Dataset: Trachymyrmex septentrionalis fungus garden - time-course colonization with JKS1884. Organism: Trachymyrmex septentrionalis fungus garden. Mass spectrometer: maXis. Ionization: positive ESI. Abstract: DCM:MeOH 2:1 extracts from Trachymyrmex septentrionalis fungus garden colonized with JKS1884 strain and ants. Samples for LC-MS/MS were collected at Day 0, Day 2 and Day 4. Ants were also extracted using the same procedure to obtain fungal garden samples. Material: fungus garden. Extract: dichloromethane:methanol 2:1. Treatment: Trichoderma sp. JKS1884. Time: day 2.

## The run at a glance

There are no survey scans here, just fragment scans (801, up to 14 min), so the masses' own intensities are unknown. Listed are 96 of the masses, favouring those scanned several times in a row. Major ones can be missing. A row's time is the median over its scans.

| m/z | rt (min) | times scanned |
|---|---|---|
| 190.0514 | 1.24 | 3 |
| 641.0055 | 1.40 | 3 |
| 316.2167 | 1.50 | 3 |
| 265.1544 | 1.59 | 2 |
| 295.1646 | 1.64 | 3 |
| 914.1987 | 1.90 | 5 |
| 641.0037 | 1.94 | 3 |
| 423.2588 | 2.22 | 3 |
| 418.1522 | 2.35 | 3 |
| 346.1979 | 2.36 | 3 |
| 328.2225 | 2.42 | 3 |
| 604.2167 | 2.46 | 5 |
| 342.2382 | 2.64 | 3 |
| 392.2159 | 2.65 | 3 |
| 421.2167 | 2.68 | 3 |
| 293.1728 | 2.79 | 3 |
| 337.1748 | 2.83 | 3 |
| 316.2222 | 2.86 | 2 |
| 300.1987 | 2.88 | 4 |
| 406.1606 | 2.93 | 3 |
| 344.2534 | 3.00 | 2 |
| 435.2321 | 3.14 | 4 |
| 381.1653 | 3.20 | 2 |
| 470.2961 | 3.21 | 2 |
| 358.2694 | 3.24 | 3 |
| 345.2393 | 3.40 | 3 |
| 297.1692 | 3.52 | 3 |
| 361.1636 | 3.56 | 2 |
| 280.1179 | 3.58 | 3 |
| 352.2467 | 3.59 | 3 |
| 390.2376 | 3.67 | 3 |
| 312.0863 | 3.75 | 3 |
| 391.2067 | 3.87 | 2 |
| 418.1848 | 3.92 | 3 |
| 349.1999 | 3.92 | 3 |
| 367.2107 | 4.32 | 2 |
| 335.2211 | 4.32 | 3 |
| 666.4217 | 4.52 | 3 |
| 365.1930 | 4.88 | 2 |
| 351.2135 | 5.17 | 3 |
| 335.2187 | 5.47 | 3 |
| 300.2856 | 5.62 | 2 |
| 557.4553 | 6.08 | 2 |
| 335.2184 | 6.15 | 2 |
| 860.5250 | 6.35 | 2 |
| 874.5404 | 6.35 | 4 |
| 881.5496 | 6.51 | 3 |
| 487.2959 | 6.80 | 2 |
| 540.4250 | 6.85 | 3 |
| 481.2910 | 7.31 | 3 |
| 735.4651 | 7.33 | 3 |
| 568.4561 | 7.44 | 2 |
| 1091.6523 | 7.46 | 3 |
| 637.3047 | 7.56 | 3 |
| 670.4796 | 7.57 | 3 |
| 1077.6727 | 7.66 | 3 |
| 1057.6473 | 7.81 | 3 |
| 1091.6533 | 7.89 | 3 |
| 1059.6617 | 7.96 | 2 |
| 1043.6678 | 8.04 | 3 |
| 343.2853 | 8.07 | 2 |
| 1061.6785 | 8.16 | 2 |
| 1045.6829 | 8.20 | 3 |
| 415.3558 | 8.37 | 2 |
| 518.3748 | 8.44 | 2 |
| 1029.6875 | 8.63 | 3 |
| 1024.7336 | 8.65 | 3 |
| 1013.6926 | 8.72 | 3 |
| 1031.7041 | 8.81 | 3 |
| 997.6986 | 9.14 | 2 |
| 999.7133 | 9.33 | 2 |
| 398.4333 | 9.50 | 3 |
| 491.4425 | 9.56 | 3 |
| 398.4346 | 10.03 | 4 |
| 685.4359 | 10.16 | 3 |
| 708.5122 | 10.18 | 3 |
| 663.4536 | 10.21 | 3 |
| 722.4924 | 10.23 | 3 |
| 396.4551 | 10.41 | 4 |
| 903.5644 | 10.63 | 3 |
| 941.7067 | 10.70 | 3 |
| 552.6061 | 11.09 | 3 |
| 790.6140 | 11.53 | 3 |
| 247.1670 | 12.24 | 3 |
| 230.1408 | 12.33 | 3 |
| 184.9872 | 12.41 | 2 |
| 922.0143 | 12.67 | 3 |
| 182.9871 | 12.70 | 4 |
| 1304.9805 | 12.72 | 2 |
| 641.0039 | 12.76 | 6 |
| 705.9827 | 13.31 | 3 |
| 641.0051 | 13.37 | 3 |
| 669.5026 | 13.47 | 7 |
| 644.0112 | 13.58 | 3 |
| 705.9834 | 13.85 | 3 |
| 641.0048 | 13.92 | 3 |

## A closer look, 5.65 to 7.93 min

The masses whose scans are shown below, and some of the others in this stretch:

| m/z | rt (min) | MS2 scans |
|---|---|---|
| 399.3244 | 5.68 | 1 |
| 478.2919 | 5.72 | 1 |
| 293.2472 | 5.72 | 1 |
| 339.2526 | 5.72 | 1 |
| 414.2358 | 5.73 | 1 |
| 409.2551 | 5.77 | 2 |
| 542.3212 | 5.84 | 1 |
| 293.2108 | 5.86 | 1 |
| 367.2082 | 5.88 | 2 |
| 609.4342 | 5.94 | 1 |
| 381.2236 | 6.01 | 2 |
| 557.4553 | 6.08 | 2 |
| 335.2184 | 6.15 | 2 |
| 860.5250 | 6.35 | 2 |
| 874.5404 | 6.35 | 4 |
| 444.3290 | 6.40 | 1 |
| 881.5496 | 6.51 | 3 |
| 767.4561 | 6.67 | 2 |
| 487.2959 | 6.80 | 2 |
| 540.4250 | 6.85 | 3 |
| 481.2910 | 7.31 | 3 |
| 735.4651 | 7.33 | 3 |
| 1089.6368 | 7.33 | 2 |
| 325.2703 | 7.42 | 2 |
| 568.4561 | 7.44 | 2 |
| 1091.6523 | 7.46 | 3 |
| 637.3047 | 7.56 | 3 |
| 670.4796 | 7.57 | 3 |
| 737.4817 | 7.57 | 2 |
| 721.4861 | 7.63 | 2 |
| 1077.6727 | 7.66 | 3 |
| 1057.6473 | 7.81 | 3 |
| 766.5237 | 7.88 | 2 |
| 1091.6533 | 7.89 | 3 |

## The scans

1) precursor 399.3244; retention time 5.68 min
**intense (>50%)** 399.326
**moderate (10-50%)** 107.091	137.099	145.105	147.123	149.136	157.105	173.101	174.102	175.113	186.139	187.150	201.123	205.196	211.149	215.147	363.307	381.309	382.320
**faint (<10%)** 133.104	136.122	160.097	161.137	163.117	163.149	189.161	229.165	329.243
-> Ion formula probably C27H43O2+.

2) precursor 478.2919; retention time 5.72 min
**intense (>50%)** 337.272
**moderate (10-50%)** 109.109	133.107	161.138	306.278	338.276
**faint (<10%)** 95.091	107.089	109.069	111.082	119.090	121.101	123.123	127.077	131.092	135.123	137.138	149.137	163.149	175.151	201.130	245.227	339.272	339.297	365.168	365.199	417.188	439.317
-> Composition C23H45NO7P+; not identified further. This scan alone may not settle the call.

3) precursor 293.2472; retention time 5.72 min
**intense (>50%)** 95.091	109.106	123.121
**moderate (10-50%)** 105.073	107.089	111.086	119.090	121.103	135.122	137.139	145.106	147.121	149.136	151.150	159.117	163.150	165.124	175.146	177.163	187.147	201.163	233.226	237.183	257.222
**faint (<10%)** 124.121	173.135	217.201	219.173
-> Composition C19H33O2+; not identified further. Some main peaks are unassigned, so the spectrum may be mixed.

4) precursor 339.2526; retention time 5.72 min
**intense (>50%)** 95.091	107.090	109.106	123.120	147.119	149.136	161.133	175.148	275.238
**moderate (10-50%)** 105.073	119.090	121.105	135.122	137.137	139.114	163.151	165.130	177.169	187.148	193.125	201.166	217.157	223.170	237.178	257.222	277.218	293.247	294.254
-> Composition C20H35O4+; not identified further. This scan alone may not settle the call. Some main peaks are unassigned, so the spectrum may be mixed.

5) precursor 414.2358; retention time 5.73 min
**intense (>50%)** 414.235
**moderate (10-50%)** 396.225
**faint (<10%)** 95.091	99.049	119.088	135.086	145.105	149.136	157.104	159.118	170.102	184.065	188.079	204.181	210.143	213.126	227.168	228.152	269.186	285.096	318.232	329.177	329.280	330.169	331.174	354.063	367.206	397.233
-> Ion C21H33N3NaO4+, likely [M+Na]+ of C21H33N3O4; structure open. Another ion of the same compound would help confirm this.
Peak formulas, by exact mass: m/z 159.118 C12H15+; m/z 228.152 C14H18N3+ (C7H15NaO4 lost); m/z 329.177 C20H25O4+; m/z 330.169 C17H25NNaO4+ (C4H8N2 lost); m/z 396.225 C21H31N3NaO3+ (H2O lost); m/z 414.235 precursor

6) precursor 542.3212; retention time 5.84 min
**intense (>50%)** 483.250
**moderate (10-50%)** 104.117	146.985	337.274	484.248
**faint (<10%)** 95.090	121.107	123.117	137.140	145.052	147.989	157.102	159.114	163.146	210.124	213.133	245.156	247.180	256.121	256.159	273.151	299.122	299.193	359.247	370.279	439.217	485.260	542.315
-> Tentatively the lipid LPC 18:2 (C26H50NO7P, [M+Na]+). This scan alone may not settle the call.
Peak formulas, by exact mass: m/z 123.117 C9H15+; m/z 146.985 C4H4O4P+; m/z 157.102 C12H13+; m/z 245.156 C16H21O2+; m/z 273.151 C17H21O3+; m/z 483.250 C23H41NaO7P+ (C3H9N lost); m/z 484.248 C22H40NNaO7P+ (C4H10 lost)

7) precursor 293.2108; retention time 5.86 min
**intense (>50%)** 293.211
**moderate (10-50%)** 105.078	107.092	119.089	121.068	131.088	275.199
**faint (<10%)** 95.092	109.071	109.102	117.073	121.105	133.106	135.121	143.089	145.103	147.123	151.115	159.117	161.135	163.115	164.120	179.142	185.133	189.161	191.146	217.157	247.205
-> Composition C18H29O3+; not identified further.

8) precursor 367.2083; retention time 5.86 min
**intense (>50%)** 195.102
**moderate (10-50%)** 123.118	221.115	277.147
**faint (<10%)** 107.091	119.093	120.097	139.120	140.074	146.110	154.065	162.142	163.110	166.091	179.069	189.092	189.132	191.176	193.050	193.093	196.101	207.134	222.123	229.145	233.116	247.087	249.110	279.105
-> Ion formula probably C18H32NaO6+.
Peak formulas, by exact mass: m/z 123.118 C9H15+; m/z 163.110 C9H16NaO+; m/z 179.069 C8H12NaO3+ (C10H20O3 lost); m/z 189.092 C12H13O2+; m/z 195.102 C11H15O3+; m/z 221.115 C11H18NaO3+ (C7H14O3 lost); m/z 229.145 C12H21O4+ (C6H11NaO2 lost); m/z 233.116 C12H18NaO3+ (C6H14O3 lost); m/z 249.110 C12H18NaO4+ (C6H14O2 lost)

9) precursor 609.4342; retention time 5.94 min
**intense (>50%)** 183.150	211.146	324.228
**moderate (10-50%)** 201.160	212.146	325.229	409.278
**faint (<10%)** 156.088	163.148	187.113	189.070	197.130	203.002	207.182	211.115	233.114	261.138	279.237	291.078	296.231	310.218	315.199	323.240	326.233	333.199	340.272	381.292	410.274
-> Ion C31H57N6O6+, likely [M+H]+ of C31H56N6O6; structure open.
Peak formulas, by exact mass: m/z 183.150 C10H19N2O+; m/z 187.113 C13H15O+; m/z 197.130 C10H17N2O2+; m/z 201.160 C10H21N2O2+; m/z 207.182 C8H23N4O2+; m/z 211.146 C11H19N2O2+; m/z 212.146 C15H18N+; m/z 310.218 C21H28NO+; m/z 333.199 C22H25N2O+; m/z 340.272 C17H34N5O2+; m/z 409.278 C16H37N6O6+
Candidates for C31H56N6O6 [M+H]+, with the chance of each: CCC(C)C(NC(=O)C1CCCN1)C(=O)NC(CC(C)C)C(=O)NC(C)(C)C(=O)N1CCCC1C(=O)NC(CO)C(C)C: 0.12; other: 0.88

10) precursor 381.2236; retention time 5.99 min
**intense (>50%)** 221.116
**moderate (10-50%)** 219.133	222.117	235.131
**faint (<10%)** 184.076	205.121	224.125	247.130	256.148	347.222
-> Ion C19H34NaO6+, likely [M+Na]+ of C19H34O6; structure open. This scan alone may not settle the call.
Peak formulas, by exact mass: m/z 205.121 C11H18NaO2+ (C8H16O4 lost); m/z 221.116 C11H18NaO3+ (C8H16O3 lost); m/z 235.131 C12H20NaO3+ (C7H14O3 lost)
Candidates for C19H34O6 [M+Na]+, with the chance of each: CCCCCC(OO)C1CC(C=CCCCCCCC(=O)OC)OO1 (in silico): 0.08; other: 0.92

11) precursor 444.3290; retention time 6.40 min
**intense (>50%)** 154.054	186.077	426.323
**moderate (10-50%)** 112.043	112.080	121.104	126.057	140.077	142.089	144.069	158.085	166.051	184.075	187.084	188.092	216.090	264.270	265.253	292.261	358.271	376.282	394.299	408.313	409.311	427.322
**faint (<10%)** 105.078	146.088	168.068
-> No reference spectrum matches. Formula: undetermined. Losses from the precursor: H2O to 426.323, 2 H2O to 408.313.

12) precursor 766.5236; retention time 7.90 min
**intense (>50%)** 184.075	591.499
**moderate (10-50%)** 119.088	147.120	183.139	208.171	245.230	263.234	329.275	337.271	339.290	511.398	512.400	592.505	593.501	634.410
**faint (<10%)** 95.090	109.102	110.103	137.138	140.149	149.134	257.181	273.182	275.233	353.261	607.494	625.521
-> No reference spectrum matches. Formula: undetermined. Fragments with one fitting formula: 149.134 C11H17+, 109.102 C8H13+.

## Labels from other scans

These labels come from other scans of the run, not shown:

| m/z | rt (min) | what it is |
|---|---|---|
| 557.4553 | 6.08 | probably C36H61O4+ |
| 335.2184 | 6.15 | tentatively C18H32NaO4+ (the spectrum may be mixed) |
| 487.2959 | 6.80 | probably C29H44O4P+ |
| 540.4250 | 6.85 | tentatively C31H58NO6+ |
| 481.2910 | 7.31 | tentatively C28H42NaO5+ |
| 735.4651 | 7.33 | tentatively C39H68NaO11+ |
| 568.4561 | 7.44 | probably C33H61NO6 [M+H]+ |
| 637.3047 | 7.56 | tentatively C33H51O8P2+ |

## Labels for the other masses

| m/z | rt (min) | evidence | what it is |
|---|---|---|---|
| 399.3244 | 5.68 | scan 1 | tentatively C27H43O2+ |
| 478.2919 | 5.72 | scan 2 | probably C23H45NO7P+ |
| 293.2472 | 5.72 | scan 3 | probably C19H33O2+ (the spectrum may be mixed) |
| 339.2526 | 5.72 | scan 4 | probably C20H35O4+ (the spectrum may be mixed) |
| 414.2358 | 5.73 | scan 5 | probably C21H33N3O4 [M+Na]+ |
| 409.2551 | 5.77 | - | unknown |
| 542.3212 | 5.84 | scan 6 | tentatively LPC 18:2, C26H50NO7P [M+Na]+ |
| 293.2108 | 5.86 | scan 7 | probably C18H29O3+ |
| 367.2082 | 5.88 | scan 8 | tentatively C18H32NaO6+ |
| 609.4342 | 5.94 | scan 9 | probably C31H56N6O6 [M+H]+ |
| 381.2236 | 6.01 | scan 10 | probably C19H34O6 [M+Na]+ |
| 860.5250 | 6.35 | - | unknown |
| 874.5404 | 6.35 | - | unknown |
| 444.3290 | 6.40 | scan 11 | unknown |
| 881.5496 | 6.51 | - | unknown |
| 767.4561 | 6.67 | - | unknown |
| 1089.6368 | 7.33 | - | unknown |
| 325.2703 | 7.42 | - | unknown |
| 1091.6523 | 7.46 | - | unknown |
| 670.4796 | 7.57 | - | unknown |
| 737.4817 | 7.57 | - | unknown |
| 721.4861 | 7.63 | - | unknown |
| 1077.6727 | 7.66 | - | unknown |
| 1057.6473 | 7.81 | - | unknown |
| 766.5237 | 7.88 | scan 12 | unknown |
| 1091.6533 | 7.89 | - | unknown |